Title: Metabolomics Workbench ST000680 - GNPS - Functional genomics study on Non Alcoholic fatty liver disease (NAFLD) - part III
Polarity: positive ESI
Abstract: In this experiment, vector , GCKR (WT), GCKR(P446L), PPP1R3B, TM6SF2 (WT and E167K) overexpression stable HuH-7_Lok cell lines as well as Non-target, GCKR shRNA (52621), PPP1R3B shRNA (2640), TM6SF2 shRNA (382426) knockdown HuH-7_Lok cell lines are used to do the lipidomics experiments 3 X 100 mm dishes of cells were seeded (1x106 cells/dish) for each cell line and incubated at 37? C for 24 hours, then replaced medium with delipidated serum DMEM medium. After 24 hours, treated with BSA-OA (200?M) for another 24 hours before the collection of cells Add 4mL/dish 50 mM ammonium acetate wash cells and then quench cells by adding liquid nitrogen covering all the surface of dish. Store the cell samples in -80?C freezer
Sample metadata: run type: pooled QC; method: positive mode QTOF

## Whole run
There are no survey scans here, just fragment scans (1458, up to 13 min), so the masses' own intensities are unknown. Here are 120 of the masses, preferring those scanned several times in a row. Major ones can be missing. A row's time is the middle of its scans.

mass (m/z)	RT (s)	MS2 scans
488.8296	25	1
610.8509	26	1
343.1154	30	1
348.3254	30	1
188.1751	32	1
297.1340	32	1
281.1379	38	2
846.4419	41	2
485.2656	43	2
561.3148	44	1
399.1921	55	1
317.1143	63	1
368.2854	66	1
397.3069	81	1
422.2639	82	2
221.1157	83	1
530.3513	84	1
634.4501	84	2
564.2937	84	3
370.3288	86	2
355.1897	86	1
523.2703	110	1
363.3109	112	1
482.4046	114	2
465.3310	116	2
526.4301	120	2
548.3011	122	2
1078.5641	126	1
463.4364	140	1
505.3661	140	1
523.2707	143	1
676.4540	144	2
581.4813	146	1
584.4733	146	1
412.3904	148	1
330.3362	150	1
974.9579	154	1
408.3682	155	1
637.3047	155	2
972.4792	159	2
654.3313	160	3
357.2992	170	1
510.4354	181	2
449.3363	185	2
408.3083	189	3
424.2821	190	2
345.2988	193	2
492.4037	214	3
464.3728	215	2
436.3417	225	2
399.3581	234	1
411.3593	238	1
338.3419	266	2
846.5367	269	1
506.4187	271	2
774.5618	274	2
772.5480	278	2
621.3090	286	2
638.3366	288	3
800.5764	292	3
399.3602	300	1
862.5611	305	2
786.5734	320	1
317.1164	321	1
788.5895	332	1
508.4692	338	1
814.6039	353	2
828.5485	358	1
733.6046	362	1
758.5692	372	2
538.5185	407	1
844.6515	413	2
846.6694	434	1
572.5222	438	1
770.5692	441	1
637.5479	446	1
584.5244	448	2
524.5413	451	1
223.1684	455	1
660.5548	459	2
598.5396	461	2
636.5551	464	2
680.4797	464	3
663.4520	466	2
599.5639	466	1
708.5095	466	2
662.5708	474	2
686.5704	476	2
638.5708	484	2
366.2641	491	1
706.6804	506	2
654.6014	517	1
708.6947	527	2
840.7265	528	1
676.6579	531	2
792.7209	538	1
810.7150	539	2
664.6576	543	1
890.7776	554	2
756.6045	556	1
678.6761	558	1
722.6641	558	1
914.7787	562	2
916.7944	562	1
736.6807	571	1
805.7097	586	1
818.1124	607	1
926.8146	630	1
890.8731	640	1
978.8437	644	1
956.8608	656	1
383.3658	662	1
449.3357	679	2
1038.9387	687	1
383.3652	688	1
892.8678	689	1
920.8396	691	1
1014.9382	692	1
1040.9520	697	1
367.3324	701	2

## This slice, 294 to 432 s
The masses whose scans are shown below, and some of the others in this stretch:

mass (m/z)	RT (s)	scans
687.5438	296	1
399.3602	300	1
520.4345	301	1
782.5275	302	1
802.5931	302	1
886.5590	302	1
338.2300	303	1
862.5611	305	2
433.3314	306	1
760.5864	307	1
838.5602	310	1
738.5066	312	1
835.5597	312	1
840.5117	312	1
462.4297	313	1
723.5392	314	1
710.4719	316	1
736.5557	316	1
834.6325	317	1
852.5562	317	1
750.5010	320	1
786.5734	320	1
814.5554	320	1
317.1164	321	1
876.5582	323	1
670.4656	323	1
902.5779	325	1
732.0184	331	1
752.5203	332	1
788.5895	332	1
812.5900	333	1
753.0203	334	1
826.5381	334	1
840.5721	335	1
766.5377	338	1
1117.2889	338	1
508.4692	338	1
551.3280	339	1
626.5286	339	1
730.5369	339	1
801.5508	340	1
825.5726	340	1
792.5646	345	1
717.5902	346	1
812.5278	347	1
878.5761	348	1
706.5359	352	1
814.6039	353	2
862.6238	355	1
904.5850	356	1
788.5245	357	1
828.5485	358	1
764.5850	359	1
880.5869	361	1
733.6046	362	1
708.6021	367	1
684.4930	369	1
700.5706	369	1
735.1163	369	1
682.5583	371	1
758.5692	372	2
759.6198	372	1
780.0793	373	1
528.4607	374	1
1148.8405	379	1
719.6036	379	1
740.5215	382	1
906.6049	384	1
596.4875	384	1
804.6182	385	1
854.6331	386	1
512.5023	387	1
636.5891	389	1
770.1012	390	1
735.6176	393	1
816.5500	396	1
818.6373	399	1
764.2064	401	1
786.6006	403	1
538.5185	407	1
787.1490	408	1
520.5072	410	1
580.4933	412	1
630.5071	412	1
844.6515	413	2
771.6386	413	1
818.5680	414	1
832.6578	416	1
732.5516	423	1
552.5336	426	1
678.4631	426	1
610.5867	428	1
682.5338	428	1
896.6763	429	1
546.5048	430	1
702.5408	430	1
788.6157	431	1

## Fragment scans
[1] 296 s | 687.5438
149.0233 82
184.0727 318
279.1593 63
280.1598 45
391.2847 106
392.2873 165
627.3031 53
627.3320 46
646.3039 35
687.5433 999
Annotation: [M+H]+ of SM 33:2;O2, C38H75N2O6P (rule-based lipid annotation). Only the total of carbons and double bonds is known.
Peak formulas, by exact mass: 687.5433 precursor; 184.0727 C5H15NO4P+; 149.0233 C8H5O3+

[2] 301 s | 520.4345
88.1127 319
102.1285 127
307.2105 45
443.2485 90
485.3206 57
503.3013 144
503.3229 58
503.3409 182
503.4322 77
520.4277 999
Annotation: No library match. No confident formula. Small ions: 102.1285 C6H16N+, 88.1127 C5H14N+.

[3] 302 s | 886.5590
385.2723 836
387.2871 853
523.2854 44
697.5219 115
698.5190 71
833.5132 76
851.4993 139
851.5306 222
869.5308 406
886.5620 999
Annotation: Likely formula C50H77O10P ([M+NH4]+, ion C50H81NO10P+). Estimated probability 0.96. Likely class: Glycerophospholipids.
Peak formulas, by exact mass: 886.5620 precursor; 869.5308 C50H78O10P+ loss of NH3; 833.5132 C50H74O8P+ loss of 2 H2O + NH3; 387.2871 C25H39O3+

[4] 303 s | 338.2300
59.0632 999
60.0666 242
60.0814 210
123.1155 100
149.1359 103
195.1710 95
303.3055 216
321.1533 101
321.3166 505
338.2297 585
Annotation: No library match. No confident formula. Small ions: 60.0814 C3H10N+.

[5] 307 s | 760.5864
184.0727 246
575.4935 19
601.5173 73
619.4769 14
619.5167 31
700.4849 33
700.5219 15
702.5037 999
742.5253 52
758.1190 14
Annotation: Likely formula C42H82NO8P ([M+H]+, ion C42H83NO8P+). Estimated probability 0.91. Likely class: Glycerophospholipids.
Peak formulas, by exact mass: 702.5037 C38H73NO8P+ loss of C4H10; 601.5173 C39H69O4+; 184.0727 C5H15NO4P+

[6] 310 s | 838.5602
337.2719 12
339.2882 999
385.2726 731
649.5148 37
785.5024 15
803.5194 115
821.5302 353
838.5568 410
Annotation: Ion formula probably C46H81NO10P+.
Peak formulas, by exact mass: 838.5568 precursor; 821.5302 C46H78O10P+ loss of NH3; 803.5194 C46H76O9P+ loss of H2O + NH3; 339.2882 C21H39O3+

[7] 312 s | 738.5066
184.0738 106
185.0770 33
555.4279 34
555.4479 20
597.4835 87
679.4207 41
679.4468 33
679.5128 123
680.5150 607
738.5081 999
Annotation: Composition C41H73NO8P+; not identified further. Estimated probability 0.92. Likely class: Glycerophospholipids.
Peak formulas, by exact mass: 738.5081 precursor; 680.5150 C40H73O6P+•; 184.0738 C5H15NO4P+

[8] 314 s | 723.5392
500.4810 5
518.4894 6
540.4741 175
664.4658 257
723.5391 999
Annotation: A weak lead: SM 34:2;O2, C39H77N2O6P, [M+Na]+. Estimated probability 0.55.
Peak formulas, by exact mass: 723.5391 precursor; 664.4658 C36H68NNaO6P+ loss of C3H9N

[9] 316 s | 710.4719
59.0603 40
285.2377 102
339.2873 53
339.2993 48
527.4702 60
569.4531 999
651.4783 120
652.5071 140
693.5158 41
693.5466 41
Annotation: Lipid: PE 34:5 (C39H68NO8P, [M+H]+).
Peak formulas, by exact mass: 339.2873 C21H39O3+

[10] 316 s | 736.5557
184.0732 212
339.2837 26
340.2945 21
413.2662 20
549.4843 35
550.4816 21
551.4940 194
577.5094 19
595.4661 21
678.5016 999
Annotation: Ion formula probably C44H71N7NaO+. This scan alone may not settle the call.

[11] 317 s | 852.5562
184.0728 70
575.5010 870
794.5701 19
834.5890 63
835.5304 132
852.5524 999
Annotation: phosphatidylinositol; PI 34:2; C43H79O13P; [M+NH4]+.
Peak formulas, by exact mass: 852.5524 precursor; 835.5304 C43H80O13P+ loss of NH3; 575.5010 C37H67O4+

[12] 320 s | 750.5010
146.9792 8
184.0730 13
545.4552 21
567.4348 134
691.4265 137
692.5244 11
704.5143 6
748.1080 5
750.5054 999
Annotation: Likely formula C40H74NO8P ([M+Na]+, ion C40H74NNaO8P+). Estimated probability 0.98.
Peak formulas, by exact mass: 750.5054 precursor; 691.4265 C37H65NaO8P+ loss of C3H9N

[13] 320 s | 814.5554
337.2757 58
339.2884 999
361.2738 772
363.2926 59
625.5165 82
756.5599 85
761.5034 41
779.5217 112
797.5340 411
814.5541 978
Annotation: Likely formula C44H77O10P ([M+NH4]+, ion C44H81NO10P+). Estimated probability 0.99.
Peak formulas, by exact mass: 814.5541 precursor; 797.5340 C44H78O10P+ loss of NH3; 779.5217 C44H76O9P+ loss of H2O + NH3; 361.2738 C23H37O3+; 339.2884 C21H39O3+

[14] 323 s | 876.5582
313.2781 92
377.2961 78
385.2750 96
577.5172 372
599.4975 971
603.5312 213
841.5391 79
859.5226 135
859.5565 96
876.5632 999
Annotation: Likely formula C45H79O13P ([M+NH4]+, ion C45H83NO13P+). Estimated probability 0.88. Likely class: Glycerophospholipids.
Peak formulas, by exact mass: 876.5632 precursor; 603.5312 C39H71O4+; 577.5172 C37H69O4+; 385.2750 C25H37O3+

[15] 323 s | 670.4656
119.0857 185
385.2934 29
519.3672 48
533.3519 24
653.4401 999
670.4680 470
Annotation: Ion formula probably C40H64NO7+. Estimated probability 0.87.
Peak formulas, by exact mass: 670.4680 precursor; 653.4401 C40H61O7+ loss of NH3; 519.3672 C31H51O6+ loss of C9H13NO; 119.0857 C9H11+

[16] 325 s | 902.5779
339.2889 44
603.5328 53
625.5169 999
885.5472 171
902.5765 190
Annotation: Likely formula C47H81O13P ([M+NH4]+, ion C47H85NO13P+). Estimated probability 1.00. Likely class: Glycerophospholipids.
Peak formulas, by exact mass: 902.5765 precursor; 885.5472 C47H82O13P+ loss of NH3; 603.5328 C39H71O4+; 339.2889 C21H39O3+

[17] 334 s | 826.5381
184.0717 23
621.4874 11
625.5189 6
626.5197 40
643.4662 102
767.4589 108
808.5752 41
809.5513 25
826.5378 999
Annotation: Likely formula C46H78NO8P ([M+Na]+, ion C46H78NNaO8P+). Estimated probability 0.97. Likely class: Glycerophospholipids.
Peak formulas, by exact mass: 826.5378 precursor; 767.4589 C43H69NaO8P+ loss of C3H9N

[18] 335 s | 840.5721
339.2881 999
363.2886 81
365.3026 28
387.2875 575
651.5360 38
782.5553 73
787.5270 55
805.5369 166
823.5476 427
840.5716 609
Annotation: Likely formula C46H79O10P ([M+NH4]+, ion C46H83NO10P+). Estimated probability 0.99. Likely class: Glycerophospholipids.
Peak formulas, by exact mass: 840.5716 precursor; 823.5476 C46H80O10P+ loss of NH3; 805.5369 C46H78O9P+ loss of H2O + NH3; 787.5270 C46H76O8P+ loss of 2 H2O + NH3; 387.2875 C25H39O3+; 363.2886 C23H39O3+; 339.2881 C21H39O3+

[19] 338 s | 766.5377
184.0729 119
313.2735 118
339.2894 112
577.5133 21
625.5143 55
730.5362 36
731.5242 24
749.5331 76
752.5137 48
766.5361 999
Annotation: Precursor ion composition C43H77NO8P+; no structure assigned.
Peak formulas, by exact mass: 766.5361 precursor; 749.5331 C43H76NO7P+•; 731.5242 C43H74NO6P+•; 339.2894 C21H39O3+; 313.2735 C19H37O3+; 184.0729 C5H15NO4P+

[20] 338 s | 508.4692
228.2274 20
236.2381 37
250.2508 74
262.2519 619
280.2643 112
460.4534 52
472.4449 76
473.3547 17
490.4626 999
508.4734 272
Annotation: A weak lead: Cer 32:2;O2, C32H61NO3, [M+H]+. Estimated probability 0.67.
Peak formulas, by exact mass: 508.4734 precursor; 490.4626 C32H60NO2+ loss of H2O; 460.4534 C31H58NO+ loss of CH4O2; 280.2643 C18H34NO+; 262.2519 C18H32N+

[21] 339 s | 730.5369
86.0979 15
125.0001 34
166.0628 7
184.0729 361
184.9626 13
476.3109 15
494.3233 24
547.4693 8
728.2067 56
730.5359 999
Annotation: Fragments are those of a phosphatidylcholine. Mass fits PC 32:2, C40H76NO8P, as [M+H]+. Sum composition; the individual chains are not resolved.
Peak formulas, by exact mass: 730.5359 precursor; 494.3233 C24H49NO7P+; 476.3109 C24H47NO6P+; 184.0729 C5H15NO4P+; 125.0001 C2H6O4P+

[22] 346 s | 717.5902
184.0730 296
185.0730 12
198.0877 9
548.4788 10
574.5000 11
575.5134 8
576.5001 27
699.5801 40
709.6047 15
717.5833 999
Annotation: Fragments are those of a sphingomyelin. Mass fits SM 35:1;O2, C40H81N2O6P, as [M+H]+.
Peak formulas, by exact mass: 717.5833 precursor; 699.5801 C40H80N2O5P+ loss of H2O; 184.0730 C5H15NO4P+

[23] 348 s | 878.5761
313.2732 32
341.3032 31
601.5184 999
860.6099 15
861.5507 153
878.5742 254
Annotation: Fragments are those of a phosphatidylinositol. Mass fits PI 36:3, C45H81O13P, as [M+NH4]+.
Peak formulas, by exact mass: 878.5742 precursor; 861.5507 C45H82O13P+ loss of NH3; 601.5184 C39H69O4+

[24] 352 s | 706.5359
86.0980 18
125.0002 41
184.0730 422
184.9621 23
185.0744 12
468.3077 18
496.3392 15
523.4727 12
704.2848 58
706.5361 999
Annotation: phosphatidylcholine; PC 30:0; C38H76NO8P; [M+H]+.
Peak formulas, by exact mass: 706.5361 precursor; 468.3077 C22H47NO7P+; 184.0730 C5H15NO4P+; 125.0002 C2H6O4P+

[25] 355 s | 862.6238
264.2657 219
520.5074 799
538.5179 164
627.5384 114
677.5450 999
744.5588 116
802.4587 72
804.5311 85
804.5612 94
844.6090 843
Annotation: Likely formula C46H87NO13 ([M+H]+, ion C46H88NO13+). Estimated probability 0.95. Likely class: Sphingolipids.
Peak formulas, by exact mass: 844.6090 C46H86NO12+ loss of H2O; 744.5588 C41H78NO10+ loss of C5H10O3; 538.5179 C34H68NO3+; 520.5074 C34H66NO2+

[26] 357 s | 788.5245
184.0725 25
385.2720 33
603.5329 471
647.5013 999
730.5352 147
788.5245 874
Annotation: Level 3: PE 40:8 | C45H74NO8P | [M+H]+.
Peak formulas, by exact mass: 788.5245 precursor; 603.5329 C39H71O4+ loss of C6H4NO4P

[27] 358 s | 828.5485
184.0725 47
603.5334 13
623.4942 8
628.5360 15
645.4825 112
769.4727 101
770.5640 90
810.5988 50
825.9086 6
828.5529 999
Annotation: Likely formula C46H80NO8P ([M+Na]+, ion C46H80NNaO8P+). Estimated probability 0.89. Likely class: Glycerophospholipids.
Peak formulas, by exact mass: 828.5529 precursor; 769.4727 C43H71NaO8P+ loss of C3H9N

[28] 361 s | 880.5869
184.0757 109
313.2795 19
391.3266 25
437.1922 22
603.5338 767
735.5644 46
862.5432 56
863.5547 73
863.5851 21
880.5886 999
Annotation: Level 3: PI 36:2 | C45H83O13P | [M+NH4]+.
Peak formulas, by exact mass: 880.5886 precursor; 603.5338 C39H71O4+

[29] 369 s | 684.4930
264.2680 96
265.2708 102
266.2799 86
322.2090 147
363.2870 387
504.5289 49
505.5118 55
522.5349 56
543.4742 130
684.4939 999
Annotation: Likely formula C38H70NO7P ([M+H]+, ion C38H71NO7P+). Estimated probability 0.94. Likely class: Glycerophospholipids.
Peak formulas, by exact mass: 684.4939 precursor; 543.4742 C36H63O3+ loss of C2H8NO4P; 363.2870 C23H39O3+; 264.2680 C18H34N+

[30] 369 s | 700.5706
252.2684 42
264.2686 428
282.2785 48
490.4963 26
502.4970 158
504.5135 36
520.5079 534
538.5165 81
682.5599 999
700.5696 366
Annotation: The fragments point to hexosylceramide: HexCer 18:1;O2/16:0, C40H77NO8, [M+H]+.
Peak formulas, by exact mass: 700.5696 precursor; 682.5599 C40H76NO7+ loss of H2O; 538.5165 C34H68NO3+ loss of C6H10O5; 520.5079 C34H66NO2+ loss of C6H12O6; 502.4970 C34H64NO+ loss of C6H14O7; 282.2785 C18H36NO+; 264.2686 C18H34N+; 252.2684 C17H34N+

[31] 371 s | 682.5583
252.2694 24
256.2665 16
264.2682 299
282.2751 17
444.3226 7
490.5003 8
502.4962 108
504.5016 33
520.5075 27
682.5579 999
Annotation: Comes out with scan 30, and the two masses fit one molecule, C40H77NO8, as [M+H]+ there and [M+H-H2O]+ here. The ion is then C40H76NO7+.
Peak formulas, by exact mass: 682.5579 precursor; 520.5075 C34H66NO2+ loss of C6H10O5; 502.4962 C34H64NO+ loss of C6H12O6; 264.2682 C18H34N+; 252.2694 C17H34N+

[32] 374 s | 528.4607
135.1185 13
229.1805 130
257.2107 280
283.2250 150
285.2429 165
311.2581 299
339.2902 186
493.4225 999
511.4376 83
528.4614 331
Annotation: DG 28:1, C31H58O5, [M+NH4]+; diacylglycerol by its class-specific fragments. Only the total of carbons and double bonds is known.
Peak formulas, by exact mass: 528.4614 precursor; 511.4376 C31H59O5+ loss of NH3; 493.4225 C31H57O4+ loss of H2O + NH3; 339.2902 C21H39O3+ loss of C10H23NO2; 311.2581 C19H35O3+; 285.2429 C17H33O3+; 283.2250 C17H31O3+; 257.2107 C15H29O3+; 229.1805 C13H25O3+

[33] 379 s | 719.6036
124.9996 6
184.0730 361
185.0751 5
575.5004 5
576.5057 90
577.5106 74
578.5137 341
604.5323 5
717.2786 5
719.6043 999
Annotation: SM 35:0;O2, C40H83N2O6P, [M+H]+; sphingomyelin by its class-specific fragments.
Peak formulas, by exact mass: 719.6043 precursor; 184.0730 C5H15NO4P+

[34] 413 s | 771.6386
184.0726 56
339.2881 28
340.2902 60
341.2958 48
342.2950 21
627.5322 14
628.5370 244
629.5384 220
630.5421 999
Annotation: A weak lead: SM 39:2;O2, C44H87N2O6P, [M+H]+. Estimated probability 0.64.
Peak formulas, by exact mass: 184.0726 C5H15NO4P+

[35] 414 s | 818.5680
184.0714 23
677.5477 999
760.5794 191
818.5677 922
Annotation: Composition C47H81NO8P+; not identified further.

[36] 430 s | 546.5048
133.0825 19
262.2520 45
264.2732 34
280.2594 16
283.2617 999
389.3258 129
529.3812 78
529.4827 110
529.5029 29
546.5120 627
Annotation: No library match. Ranked ion formulas (unconfirmed): C32H68NO5+ 0.21.

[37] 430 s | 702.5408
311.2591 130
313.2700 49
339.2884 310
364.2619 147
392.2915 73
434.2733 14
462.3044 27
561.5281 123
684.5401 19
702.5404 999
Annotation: Likely formula C39H76NO7P ([M+H]+, ion C39H77NO7P+). Estimated probability 0.98. Likely class: Glycerophospholipids.
Peak formulas, by exact mass: 702.5404 precursor; 392.2915 C20H43NO4P+; 339.2884 C21H39O3+; 311.2591 C19H35O3+

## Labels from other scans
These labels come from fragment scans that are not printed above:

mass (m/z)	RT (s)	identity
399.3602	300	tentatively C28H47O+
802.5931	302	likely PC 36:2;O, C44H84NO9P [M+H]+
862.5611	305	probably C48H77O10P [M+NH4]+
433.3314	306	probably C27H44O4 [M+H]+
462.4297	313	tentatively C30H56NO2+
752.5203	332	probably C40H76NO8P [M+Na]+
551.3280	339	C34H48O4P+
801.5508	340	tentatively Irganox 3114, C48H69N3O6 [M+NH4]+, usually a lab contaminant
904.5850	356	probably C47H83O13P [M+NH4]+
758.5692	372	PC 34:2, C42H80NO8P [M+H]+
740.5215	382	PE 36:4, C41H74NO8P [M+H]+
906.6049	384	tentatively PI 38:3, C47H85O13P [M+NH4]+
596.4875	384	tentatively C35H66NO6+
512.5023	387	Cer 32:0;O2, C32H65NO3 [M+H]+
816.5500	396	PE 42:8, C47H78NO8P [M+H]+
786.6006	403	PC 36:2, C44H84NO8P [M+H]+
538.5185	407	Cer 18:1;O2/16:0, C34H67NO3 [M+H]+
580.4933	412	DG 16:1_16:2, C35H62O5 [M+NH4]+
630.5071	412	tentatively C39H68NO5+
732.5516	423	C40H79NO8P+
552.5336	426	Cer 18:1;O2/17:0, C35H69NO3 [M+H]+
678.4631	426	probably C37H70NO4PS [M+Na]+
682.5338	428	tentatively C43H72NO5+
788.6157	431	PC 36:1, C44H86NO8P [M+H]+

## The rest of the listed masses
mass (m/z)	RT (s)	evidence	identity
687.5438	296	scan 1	SM 33:2;O2, C38H75N2O6P [M+H]+
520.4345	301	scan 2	unassigned
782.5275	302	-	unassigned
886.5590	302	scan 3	probably C50H77O10P [M+NH4]+
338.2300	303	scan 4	unassigned
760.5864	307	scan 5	probably C42H82NO8P [M+H]+
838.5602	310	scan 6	tentatively C46H81NO10P+
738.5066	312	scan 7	C41H73NO8P+
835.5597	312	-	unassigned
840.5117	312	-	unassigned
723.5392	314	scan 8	tentatively SM 34:2;O2, C39H77N2O6P [M+Na]+
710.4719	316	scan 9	PE 34:5, C39H68NO8P [M+H]+
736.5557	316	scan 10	tentatively C44H71N7NaO+
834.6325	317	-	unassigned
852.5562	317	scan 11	PI 34:2, C43H79O13P [M+NH4]+
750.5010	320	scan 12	probably C40H74NO8P [M+Na]+
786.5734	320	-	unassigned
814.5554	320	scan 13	probably C44H77O10P [M+NH4]+
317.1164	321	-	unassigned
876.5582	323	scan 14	probably C45H79O13P [M+NH4]+
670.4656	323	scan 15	tentatively C40H64NO7+
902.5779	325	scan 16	probably C47H81O13P [M+NH4]+
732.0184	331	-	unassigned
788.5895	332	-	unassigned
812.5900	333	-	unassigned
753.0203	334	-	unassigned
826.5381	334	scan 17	probably C46H78NO8P [M+Na]+
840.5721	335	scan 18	probably C46H79O10P [M+NH4]+
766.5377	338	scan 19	C43H77NO8P+
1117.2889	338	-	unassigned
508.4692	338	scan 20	tentatively Cer 32:2;O2, C32H61NO3 [M+H]+
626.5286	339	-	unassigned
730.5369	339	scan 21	PC 32:2, C40H76NO8P [M+H]+
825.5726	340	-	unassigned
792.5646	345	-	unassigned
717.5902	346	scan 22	SM 35:1;O2, C40H81N2O6P [M+H]+
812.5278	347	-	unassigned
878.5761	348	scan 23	PI 36:3, C45H81O13P [M+NH4]+
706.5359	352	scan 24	PC 30:0, C38H76NO8P [M+H]+
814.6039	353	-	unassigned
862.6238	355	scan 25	probably C46H87NO13 [M+H]+
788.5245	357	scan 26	PE 40:8, C45H74NO8P [M+H]+
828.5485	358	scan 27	probably C46H80NO8P [M+Na]+
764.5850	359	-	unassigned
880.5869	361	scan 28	PI 36:2, C45H83O13P [M+NH4]+
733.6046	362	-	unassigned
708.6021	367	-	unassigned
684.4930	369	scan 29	probably C38H70NO7P [M+H]+
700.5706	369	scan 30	HexCer 18:1;O2/16:0, C40H77NO8 [M+H]+
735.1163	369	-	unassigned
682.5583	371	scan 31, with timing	probably [M+H-H2O]+ of the molecule that gives 700.5706 (HexCer 18:1;O2/16:0)
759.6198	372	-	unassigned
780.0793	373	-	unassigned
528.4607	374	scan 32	DG 28:1, C31H58O5 [M+NH4]+
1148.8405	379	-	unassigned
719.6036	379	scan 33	SM 35:0;O2, C40H83N2O6P [M+H]+
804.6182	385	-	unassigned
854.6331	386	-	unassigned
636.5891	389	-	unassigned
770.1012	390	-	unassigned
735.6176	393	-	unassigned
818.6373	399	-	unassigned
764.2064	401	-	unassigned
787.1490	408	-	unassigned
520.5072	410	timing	probably [M+H-H2O]+ of the molecule that gives 538.5185 (Cer 18:1;O2/16:0)
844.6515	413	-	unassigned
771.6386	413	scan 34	tentatively SM 39:2;O2, C44H87N2O6P [M+H]+
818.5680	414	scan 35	probably C47H81NO8P+
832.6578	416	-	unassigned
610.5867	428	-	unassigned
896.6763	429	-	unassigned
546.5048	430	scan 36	unassigned
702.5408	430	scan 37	probably C39H76NO7P [M+H]+

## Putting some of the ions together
- At 369 s, 2 masses probably come from one molecule, HexCer 18:1;O2/16:0 (C40H77NO8): 700.5706 [M+H]+ and 682.5583 [M+H-H2O]+.
- At 407 s, 2 masses probably come from one molecule, Cer 18:1;O2/16:0 (C34H67NO3): 538.5185 [M+H]+ and 520.5072 [M+H-H2O]+.